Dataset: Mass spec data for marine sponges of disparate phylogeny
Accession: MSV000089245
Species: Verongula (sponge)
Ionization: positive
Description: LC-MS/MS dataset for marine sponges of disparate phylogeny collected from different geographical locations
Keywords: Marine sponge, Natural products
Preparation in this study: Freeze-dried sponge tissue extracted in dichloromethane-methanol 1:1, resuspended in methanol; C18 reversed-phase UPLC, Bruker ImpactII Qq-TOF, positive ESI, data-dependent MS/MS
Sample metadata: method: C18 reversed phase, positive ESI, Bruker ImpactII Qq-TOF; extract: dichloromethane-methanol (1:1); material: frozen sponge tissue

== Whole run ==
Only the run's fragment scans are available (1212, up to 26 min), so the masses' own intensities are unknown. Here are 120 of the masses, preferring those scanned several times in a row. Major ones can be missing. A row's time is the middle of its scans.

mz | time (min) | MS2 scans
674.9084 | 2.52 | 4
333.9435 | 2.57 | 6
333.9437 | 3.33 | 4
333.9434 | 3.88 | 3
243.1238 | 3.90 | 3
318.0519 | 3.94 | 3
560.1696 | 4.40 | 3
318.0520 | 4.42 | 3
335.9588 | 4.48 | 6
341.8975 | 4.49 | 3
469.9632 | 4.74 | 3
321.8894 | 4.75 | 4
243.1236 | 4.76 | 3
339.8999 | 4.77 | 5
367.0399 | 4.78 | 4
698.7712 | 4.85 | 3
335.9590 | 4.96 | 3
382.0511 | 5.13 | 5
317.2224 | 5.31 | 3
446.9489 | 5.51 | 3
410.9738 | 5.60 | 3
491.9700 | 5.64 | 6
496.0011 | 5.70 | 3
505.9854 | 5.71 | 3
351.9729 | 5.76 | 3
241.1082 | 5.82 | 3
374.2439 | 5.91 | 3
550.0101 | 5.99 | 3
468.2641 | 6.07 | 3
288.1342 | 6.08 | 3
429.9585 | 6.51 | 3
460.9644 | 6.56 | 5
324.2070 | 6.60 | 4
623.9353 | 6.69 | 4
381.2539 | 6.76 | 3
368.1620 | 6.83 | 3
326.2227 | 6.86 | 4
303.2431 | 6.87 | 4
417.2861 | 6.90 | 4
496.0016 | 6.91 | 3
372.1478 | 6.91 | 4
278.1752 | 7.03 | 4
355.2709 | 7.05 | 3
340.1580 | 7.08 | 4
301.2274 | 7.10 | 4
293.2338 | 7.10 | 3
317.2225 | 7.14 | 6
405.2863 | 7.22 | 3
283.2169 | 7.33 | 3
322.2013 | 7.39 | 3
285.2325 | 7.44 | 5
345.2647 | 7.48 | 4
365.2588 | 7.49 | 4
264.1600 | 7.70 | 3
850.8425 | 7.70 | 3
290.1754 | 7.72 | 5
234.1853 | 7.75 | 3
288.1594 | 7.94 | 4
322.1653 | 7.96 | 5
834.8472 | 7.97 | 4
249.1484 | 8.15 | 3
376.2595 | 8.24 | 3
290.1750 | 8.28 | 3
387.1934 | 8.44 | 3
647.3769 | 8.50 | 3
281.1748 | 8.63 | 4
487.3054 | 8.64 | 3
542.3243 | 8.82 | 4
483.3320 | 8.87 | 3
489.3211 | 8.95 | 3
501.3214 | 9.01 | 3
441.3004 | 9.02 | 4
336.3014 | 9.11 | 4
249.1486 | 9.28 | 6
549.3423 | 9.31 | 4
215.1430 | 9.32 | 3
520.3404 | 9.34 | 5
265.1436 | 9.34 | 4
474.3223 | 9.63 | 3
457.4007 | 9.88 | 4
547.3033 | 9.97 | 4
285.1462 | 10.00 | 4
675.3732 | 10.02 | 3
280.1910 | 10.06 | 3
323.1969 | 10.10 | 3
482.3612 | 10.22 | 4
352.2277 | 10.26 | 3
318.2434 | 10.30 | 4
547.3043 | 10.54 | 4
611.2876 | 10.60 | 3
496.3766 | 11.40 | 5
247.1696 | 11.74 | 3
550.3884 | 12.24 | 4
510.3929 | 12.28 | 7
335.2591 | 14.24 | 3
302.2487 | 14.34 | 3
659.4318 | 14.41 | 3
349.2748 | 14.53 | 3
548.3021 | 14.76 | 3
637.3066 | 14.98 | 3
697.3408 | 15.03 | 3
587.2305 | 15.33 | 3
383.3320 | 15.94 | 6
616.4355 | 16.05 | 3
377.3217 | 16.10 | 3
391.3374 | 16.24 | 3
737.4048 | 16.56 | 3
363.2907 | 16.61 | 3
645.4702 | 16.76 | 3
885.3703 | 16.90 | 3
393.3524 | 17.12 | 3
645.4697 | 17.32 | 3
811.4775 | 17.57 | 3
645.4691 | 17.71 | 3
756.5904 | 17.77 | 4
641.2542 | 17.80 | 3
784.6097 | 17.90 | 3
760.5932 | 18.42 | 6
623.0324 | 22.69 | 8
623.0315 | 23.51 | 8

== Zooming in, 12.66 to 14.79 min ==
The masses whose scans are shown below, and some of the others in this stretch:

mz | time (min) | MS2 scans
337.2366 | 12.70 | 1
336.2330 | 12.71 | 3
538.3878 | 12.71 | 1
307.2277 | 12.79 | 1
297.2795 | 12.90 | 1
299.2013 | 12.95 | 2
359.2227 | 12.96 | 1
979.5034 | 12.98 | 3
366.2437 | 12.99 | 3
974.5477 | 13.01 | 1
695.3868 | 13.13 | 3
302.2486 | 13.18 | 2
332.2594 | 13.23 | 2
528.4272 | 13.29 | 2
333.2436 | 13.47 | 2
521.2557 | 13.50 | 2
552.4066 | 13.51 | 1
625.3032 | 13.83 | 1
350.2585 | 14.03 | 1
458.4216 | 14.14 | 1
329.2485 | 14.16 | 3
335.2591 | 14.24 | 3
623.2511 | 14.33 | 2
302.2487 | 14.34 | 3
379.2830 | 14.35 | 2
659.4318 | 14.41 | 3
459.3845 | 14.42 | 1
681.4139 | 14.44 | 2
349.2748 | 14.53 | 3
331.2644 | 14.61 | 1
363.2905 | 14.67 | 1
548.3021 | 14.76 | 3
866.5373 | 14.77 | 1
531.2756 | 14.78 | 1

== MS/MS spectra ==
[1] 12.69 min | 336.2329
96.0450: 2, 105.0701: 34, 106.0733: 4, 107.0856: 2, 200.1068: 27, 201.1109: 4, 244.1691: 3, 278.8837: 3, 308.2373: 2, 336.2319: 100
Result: Ion C23H30NO+, likely [M+H]+ of C23H29NO; structure open. Confidence 0.92.
Assigned peaks:
  96.0450 C5H6NO+
  105.0701 C8H9+
  107.0856 C8H11+
  200.1068 C13H14NO+ loss of C10H16
  244.1691 C16H22NO+ loss of C7H8
  308.2373 C22H30N+ loss of CO
  336.2319 C23H30NO+ (precursor)
Structure candidates for C23H29NO [M+H]+, most likely first:
  0.08 C=C1CCCC2(C)CC3C(=C(C)C(=O)N3CCc3ccccc3)CC12 (in silico)
  0.04 C=C1C=CCC(C)(C)C1CCC1=CCN(CCc2ccccc2)C1=O (in silico)
  0.88 something else

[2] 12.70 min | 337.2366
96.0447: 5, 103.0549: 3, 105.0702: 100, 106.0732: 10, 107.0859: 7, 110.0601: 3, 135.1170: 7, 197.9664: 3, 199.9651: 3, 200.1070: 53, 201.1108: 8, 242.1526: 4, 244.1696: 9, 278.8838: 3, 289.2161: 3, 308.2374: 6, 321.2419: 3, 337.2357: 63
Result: Ion C23H30NO+, likely [M+H]+ of C23H29NO; structure open. The selected precursor is its M+1 isotope peak. Confidence 0.82.

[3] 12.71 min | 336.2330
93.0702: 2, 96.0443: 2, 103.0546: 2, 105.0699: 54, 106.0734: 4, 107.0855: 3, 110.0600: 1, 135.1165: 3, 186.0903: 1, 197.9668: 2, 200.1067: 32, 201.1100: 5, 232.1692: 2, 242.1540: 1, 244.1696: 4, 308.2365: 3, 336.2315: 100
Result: Ion C23H30NO+, likely [M+H]+ of C23H29NO; structure open. Confidence 0.92.
Assigned peaks:
  96.0443 C5H6NO+
  105.0699 C8H9+
  107.0855 C8H11+
  135.1165 C10H15+
  200.1067 C13H14NO+ loss of C10H16
  244.1696 C16H22NO+ loss of C7H8
  308.2365 C22H30N+ loss of CO
  336.2315 C23H30NO+ (precursor)
Structure candidates for C23H29NO [M+H]+, most likely first:
  0.08 C=C1CCCC2(C)CC3C(=C(C)C(=O)N3CCc3ccccc3)CC12 (in silico)
  0.04 C=C1C=CCC(C)(C)C1CCC1=CCN(CCc2ccccc2)C1=O (in silico)
  0.88 something else

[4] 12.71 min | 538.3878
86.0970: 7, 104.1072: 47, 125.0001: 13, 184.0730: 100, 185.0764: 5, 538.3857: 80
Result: lysophosphatidylcholine; LPC 19:0; C27H56NO7P; [M+H]+.
Assigned peaks:
  86.0970 C5H12N+
  104.1072 C5H14NO+
  125.0001 C2H6O4P+
  184.0730 C5H15NO4P+
  538.3857 C27H57NO7P+ (precursor)

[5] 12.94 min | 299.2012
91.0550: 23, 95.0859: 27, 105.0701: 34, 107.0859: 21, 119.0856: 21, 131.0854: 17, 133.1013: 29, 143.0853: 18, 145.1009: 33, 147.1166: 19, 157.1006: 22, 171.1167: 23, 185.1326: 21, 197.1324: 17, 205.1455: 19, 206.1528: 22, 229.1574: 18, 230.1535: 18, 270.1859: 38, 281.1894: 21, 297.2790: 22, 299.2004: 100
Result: The ion is C20H27O2+. Confidence 0.99.
Assigned peaks:
  91.0550 C7H7+
  95.0859 C7H11+
  105.0701 C8H9+ loss of C12H18O2
  107.0859 C8H11+ loss of C12H16O2
  119.0856 C9H11+ loss of C11H16O2
  131.0854 C10H11+ loss of C10H16O2
  133.1013 C10H13+ loss of C10H14O2
  143.0853 C11H11+ loss of C9H16O2
  145.1009 C11H13+ loss of C9H14O2
  147.1166 C11H15+ loss of C9H12O2
  157.1006 C12H13+ loss of C8H14O2
  171.1167 C13H15+ loss of C7H12O2
  185.1326 C14H17+ loss of C6H10O2
  197.1324 C15H17+ loss of C5H10O2
  281.1894 C20H25O+ loss of H2O
  299.2004 C20H27O2+ (precursor)

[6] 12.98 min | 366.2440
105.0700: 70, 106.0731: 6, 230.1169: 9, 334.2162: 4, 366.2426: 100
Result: The ion is C24H32NO2+. Confidence 0.98.
Assigned peaks:
  105.0700 C8H9+
  230.1169 C14H16NO2+ loss of C10H16
  334.2162 C23H28NO+ loss of CH4O
  366.2426 C24H32NO2+ (precursor)

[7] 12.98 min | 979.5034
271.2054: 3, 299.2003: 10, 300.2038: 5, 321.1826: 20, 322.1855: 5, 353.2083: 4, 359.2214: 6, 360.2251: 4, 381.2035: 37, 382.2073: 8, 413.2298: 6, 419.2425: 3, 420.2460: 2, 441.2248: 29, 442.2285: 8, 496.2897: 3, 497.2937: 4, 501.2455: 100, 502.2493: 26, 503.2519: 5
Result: The ion is C52H76NaO16+. Confidence 0.96.
Assigned peaks:
  321.1826 C20H26NaO2+
  381.2035 C22H30NaO4+
  413.2298 C23H34NaO5+
  441.2248 C24H34NaO6+

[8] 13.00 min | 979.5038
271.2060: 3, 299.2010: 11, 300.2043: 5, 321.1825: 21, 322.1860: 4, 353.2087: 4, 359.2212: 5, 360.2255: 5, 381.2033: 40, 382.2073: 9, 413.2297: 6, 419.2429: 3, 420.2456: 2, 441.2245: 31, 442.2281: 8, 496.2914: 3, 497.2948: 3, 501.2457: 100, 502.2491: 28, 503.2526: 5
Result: The ion is C52H76NaO16+. Confidence 0.96. Likely class: Prenol lipids.
Assigned peaks:
  299.2010 C20H27O2+
  321.1825 C20H26NaO2+
  381.2033 C22H30NaO4+
  413.2297 C23H34NaO5+

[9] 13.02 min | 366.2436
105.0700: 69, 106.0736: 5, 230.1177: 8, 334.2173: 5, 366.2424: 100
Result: The ion is C24H32NO2+. Confidence 0.98.
Assigned peaks:
  105.0700 C8H9+
  230.1177 C14H16NO2+ loss of C10H16
  334.2173 C23H28NO+ loss of CH4O
  366.2424 C24H32NO2+ (precursor)

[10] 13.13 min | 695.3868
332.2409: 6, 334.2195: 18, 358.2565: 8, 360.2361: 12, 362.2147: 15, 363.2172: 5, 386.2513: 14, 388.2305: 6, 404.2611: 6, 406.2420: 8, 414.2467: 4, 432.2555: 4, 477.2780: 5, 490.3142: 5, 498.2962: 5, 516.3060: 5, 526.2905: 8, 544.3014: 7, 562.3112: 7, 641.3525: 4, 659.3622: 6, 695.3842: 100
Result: Unknown.

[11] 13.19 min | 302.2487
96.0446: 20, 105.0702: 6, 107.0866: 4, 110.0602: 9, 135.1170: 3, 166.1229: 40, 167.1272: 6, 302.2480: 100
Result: The ion is C20H32NO+. Confidence 1.00.
Assigned peaks:
  96.0446 C5H6NO+
  105.0702 C8H9+ loss of C12H23NO
  107.0866 C8H11+ loss of C12H21NO
  110.0602 C6H8NO+ loss of C14H24
  135.1170 C10H15+ loss of C10H17NO
  166.1229 C10H16NO+ loss of C10H16
  302.2480 C20H32NO+ (precursor)

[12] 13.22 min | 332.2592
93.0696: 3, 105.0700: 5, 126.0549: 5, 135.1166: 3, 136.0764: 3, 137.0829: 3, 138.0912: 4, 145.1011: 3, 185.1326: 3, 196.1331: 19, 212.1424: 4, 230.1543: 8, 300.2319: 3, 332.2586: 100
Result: Ion C21H34NO2+, likely [M+H]+ of C21H33NO2; structure open. Confidence 0.93.
Assigned peaks:
  93.0696 C7H9+
  105.0700 C8H9+
  126.0549 C6H8NO2+
  135.1166 C10H15+ loss of C11H19NO2
  136.0764 C8H10NO+ loss of C13H24O
  137.0829 C8H11NO+•
  138.0912 C8H12NO+ loss of C13H22O
  145.1011 C11H13+ loss of C10H21NO2
  185.1326 C14H17+ loss of C7H17NO2
  196.1331 C11H18NO2+ loss of C10H16
  230.1543 C15H20NO+ loss of C6H14O
  300.2319 C20H30NO+ loss of CH4O
  332.2586 C21H34NO2+ (precursor)

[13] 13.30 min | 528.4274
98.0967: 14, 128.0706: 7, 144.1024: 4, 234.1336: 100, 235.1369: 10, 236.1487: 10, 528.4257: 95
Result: [M+H]+ of LDGTS 20:1, C30H57NO6 (rule-based lipid annotation).
Assigned peaks:
  98.0967 C6H12N+
  128.0706 C6H10NO2+
  234.1336 C10H20NO5+
  236.1487 C10H22NO5+
  528.4257 C30H58NO6+ (precursor)

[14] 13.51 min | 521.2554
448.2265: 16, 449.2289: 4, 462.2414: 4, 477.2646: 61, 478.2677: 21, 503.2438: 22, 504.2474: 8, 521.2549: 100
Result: Ion C32H33N4O3+, likely [M+H]+ of C32H32N4O3; structure open. Confidence 0.72.
Assigned peaks:
  477.2646 C31H33N4O+ loss of CO2
  503.2438 C32H31N4O2+ loss of H2O
  521.2549 C32H33N4O3+ (precursor)

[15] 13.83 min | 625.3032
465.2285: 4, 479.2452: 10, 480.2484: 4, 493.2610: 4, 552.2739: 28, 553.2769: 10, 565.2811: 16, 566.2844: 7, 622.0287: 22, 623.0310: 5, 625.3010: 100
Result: Neutral losses: C2H4O2 to 565.2811, C5H8O4 to 493.2610, C6H10O4 to 479.2452.

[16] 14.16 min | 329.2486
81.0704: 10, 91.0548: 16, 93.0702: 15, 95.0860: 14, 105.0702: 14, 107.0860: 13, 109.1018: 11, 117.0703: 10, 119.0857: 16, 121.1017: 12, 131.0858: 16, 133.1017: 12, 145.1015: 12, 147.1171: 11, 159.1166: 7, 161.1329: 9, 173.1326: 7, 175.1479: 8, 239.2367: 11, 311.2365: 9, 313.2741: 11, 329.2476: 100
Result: The ion is C22H33O2+. Confidence 1.00.
Assigned peaks:
  81.0704 C6H9+
  91.0548 C7H7+
  93.0702 C7H9+
  95.0860 C7H11+
  105.0702 C8H9+
  107.0860 C8H11+
  109.1018 C8H13+
  117.0703 C9H9+
  119.0857 C9H11+
  121.1017 C9H13+
  131.0858 C10H11+ loss of C12H22O2
  133.1017 C10H13+ loss of C12H20O2
  145.1015 C11H13+ loss of C11H20O2
  147.1171 C11H15+ loss of C11H18O2
  159.1166 C12H15+ loss of C10H18O2
  161.1329 C12H17+ loss of C10H16O2
  173.1326 C13H17+ loss of C9H16O2
  175.1479 C13H19+ loss of C9H14O2
  311.2365 C22H31O+ loss of H2O
  329.2476 C22H33O2+ (precursor)

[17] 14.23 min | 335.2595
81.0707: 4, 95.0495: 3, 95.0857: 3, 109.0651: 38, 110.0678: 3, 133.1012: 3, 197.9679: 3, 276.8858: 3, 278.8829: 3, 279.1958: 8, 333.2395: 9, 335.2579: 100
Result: The ion is C21H35O3+. Confidence 0.99.
Assigned peaks:
  81.0707 C6H9+
  95.0495 C6H7O+
  95.0857 C7H11+
  109.0651 C7H9O+
  133.1012 C10H13+
  279.1958 C17H27O3+ loss of C4H8
  335.2579 C21H35O3+ (precursor)

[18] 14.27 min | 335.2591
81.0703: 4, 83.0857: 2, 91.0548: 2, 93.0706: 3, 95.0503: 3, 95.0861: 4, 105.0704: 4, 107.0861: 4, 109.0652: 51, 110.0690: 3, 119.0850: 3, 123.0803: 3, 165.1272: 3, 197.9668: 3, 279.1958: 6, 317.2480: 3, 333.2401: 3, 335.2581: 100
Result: The ion is C21H35O3+. Confidence 0.99.
Assigned peaks:
  81.0703 C6H9+
  83.0857 C6H11+
  91.0548 C7H7+
  93.0706 C7H9+
  95.0503 C6H7O+
  95.0861 C7H11+
  105.0704 C8H9+
  107.0861 C8H11+
  109.0652 C7H9O+
  119.0850 C9H11+
  123.0803 C8H11O+
  165.1272 C11H17O+ loss of C10H18O2
  279.1958 C17H27O3+ loss of C4H8
  317.2480 C21H33O2+ loss of H2O
  335.2581 C21H35O3+ (precursor)

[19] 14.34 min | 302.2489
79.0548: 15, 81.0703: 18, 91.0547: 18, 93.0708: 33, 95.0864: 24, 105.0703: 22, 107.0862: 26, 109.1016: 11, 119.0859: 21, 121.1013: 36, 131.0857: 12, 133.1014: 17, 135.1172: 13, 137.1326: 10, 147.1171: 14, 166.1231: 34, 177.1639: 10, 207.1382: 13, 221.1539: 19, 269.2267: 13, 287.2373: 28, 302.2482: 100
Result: Tentative composition C20H32NO+. Confidence 0.53.
Assigned peaks:
  79.0548 C6H7+
  81.0703 C6H9+
  91.0547 C7H7+
  93.0708 C7H9+
  95.0864 C7H11+
  105.0703 C8H9+ loss of C12H23NO
  107.0862 C8H11+ loss of C12H21NO
  109.1016 C8H13+ loss of C12H19NO
  119.0859 C9H11+ loss of C11H21NO
  121.1013 C9H13+ loss of C11H19NO
  131.0857 C10H11+ loss of C10H21NO
  133.1014 C10H13+ loss of C10H19NO
  135.1172 C10H15+ loss of C10H17NO
  137.1326 C10H17+ loss of C10H15NO
  147.1171 C11H15+ loss of C9H17NO
  166.1231 C10H16NO+ loss of C10H16
  177.1639 C13H21+ loss of C7H11NO
  302.2482 C20H32NO+ (precursor)

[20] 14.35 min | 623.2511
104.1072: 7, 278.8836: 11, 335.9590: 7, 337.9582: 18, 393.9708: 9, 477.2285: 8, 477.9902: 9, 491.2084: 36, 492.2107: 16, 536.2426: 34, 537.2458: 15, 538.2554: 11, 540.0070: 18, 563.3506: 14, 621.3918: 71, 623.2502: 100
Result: Neutral losses: C5H8O4 to 491.2084. Fragments with one fitting formula: 104.1072 C5H14NO+.

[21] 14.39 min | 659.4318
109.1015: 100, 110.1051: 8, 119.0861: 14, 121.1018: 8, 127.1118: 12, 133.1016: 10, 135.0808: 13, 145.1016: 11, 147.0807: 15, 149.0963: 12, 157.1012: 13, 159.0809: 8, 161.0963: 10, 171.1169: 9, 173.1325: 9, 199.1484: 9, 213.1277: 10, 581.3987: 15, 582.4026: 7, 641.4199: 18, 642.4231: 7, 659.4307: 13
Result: Putatively Fucoxanthin (C42H58O6, [M+H]+): CC(=O)OC1CC(C)(C)C(=C=CC(C)=CC=CC(C)=CC=CC=C(C)C=CC=C(C)C(=O)CC23OC2(C)CC(O)CC3(C)C)C(C)(O)C1.
Assigned peaks:
  109.1015 C8H13+
  119.0861 C9H11+
  121.1018 C9H13+
  127.1118 C8H15O+
  133.1016 C10H13+
  135.0808 C9H11O+
  145.1016 C11H13+
  147.0807 C10H11O+
  149.0963 C10H13O+
  157.1012 C12H13+
  159.0809 C11H11O+
  161.0963 C11H13O+
  171.1169 C13H15+
  173.1325 C13H17+
  199.1484 C15H19+
  213.1277 C15H17O+
  659.4307 C42H59O6+ (precursor)

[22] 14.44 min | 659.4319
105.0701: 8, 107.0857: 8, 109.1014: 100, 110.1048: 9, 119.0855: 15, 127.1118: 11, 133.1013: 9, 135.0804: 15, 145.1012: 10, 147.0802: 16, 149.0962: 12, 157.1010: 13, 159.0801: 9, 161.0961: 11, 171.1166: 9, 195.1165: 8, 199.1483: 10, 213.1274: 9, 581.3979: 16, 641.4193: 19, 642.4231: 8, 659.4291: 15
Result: C42H58O6, seen as [M+H]+. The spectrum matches Fucoxanthin, CC(=O)OC1CC(C)(C)C(=C=CC(C)=CC=CC(C)=CC=CC=C(C)C=CC=C(C)C(=O)CC23OC2(C)CC(O)CC3(C)C)C(C)(O)C1 (MSI level 2).
Assigned peaks:
  105.0701 C8H9+
  107.0857 C8H11+
  109.1014 C8H13+
  119.0855 C9H11+
  127.1118 C8H15O+
  133.1013 C10H13+
  135.0804 C9H11O+
  145.1012 C11H13+
  147.0802 C10H11O+
  149.0962 C10H13O+
  157.1010 C12H13+
  159.0801 C11H11O+
  161.0961 C11H13O+
  171.1166 C13H15+
  195.1165 C15H15+
  199.1483 C15H19+
  213.1274 C15H17O+
  659.4291 C42H59O6+ (precursor)

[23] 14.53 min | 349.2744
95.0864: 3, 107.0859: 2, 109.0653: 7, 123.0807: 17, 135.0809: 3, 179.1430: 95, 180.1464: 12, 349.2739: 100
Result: The ion is C22H37O3+. Confidence 1.00.
Assigned peaks:
  109.0653 C7H9O+
  123.0807 C8H11O+
  179.1430 C12H19O+ loss of C10H18O2
  349.2739 C22H37O3+ (precursor)

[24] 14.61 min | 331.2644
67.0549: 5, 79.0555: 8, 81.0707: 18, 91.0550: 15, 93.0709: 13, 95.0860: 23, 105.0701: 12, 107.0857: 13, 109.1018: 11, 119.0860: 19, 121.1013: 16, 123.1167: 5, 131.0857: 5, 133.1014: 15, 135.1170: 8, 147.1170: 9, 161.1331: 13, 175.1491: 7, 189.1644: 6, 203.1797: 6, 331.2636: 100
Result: A weak lead: FA 22:4;O, C22H36O3, [M+H-H2O]+. Confidence 0.81.
Assigned peaks:
  67.0549 C5H7+
  81.0707 C6H9+
  91.0550 C7H7+
  93.0709 C7H9+
  95.0860 C7H11+
  105.0701 C8H9+
  107.0857 C8H11+
  109.1018 C8H13+
  119.0860 C9H11+
  121.1013 C9H13+
  123.1167 C9H15+
  131.0857 C10H11+
  133.1014 C10H13+ loss of C12H22O2
  135.1170 C10H15+ loss of C12H20O2
  147.1170 C11H15+ loss of C11H20O2
  161.1331 C12H17+ loss of C10H18O2
  175.1491 C13H19+ loss of C9H16O2
  189.1644 C14H21+ loss of C8H14O2
  203.1797 C15H23+ loss of C7H12O2
  331.2636 C22H35O2+ (precursor)

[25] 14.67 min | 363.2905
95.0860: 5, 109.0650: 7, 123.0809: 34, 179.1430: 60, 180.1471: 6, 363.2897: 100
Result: Tentative composition C23H39O3+. Confidence 0.76.
Assigned peaks:
  95.0860 C7H11+
  109.0650 C7H9O+
  123.0809 C8H11O+
  179.1430 C12H19O+ loss of C11H20O2
  363.2897 C23H39O3+ (precursor)

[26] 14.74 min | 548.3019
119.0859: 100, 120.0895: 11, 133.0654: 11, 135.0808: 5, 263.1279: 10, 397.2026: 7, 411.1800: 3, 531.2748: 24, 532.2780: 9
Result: Ion C33H42NO6+, likely [M+NH4]+ of C33H38O6; structure open. This scan alone may not settle the call. Confidence 0.84.
Assigned peaks:
  119.0859 C9H11+
  133.0654 C9H9O+
  135.0808 C9H11O+
  263.1279 C15H19O4+
  397.2026 C24H29O5+ loss of C9H13NO
  531.2748 C33H39O6+ loss of NH3

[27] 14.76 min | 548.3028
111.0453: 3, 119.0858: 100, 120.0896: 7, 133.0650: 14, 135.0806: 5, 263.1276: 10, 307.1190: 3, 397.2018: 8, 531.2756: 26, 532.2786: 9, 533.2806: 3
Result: Ion C33H42NO6+, likely [M+NH4]+ of C33H38O6; structure open. This scan alone may not settle the call. Confidence 0.83.
Assigned peaks:
  119.0858 C9H11+
  133.0650 C9H9O+
  135.0806 C9H11O+
  263.1276 C15H19O4+
  397.2018 C24H29O5+ loss of C9H13NO
  531.2756 C33H39O6+ loss of NH3

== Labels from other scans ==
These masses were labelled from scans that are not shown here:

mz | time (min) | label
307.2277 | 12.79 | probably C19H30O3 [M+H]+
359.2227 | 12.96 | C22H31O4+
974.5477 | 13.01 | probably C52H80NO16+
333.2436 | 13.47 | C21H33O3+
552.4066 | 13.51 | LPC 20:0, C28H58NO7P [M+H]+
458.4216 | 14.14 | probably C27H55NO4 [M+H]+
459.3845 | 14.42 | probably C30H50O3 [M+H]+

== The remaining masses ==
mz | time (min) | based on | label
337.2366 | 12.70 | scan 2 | perhaps an isotope peak of C23H30NO+
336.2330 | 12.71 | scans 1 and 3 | probably C23H29NO [M+H]+
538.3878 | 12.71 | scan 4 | LPC 19:0, C27H56NO7P [M+H]+
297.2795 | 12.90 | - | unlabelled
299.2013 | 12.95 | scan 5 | C20H27O2+
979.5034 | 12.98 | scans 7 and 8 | C52H76NaO16+
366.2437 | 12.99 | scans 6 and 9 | C24H32NO2+
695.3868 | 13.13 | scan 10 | unlabelled
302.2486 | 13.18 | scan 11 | C20H32NO+
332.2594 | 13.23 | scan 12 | probably C21H33NO2 [M+H]+
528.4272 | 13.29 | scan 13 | LDGTS 20:1, C30H57NO6 [M+H]+
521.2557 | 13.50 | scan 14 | probably C32H32N4O3 [M+H]+
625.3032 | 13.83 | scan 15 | unlabelled
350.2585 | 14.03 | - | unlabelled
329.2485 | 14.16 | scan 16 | C22H33O2+
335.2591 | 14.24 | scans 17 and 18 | C21H35O3+
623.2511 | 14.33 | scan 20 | unlabelled
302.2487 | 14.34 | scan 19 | tentatively C20H32NO+
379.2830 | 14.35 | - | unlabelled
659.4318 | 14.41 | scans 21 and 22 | putatively Fucoxanthin, C42H58O6 [M+H]+
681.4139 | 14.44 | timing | probably [M+Na]+ of the molecule that gives 659.4318 (putatively Fucoxanthin)
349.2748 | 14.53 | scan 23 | C22H37O3+
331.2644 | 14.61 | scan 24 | tentatively FA 22:4;O, C22H36O3 [M+H-H2O]+
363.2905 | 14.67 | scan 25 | tentatively C23H39O3+
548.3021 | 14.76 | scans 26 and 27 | probably C33H38O6 [M+NH4]+
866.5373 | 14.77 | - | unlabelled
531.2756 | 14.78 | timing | probably [M+H]+ of the molecule that gives 548.3021 (C33H38O6)

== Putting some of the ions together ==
- At 14.41 min, 2 masses probably come from one molecule, putatively Fucoxanthin (C42H58O6): 659.4318 [M+H]+ and 681.4139 [M+Na]+.
- At 14.76 min, 2 masses probably come from one molecule, C33H38O6: 548.3021 [M+NH4]+ and 531.2756 [M+H]+.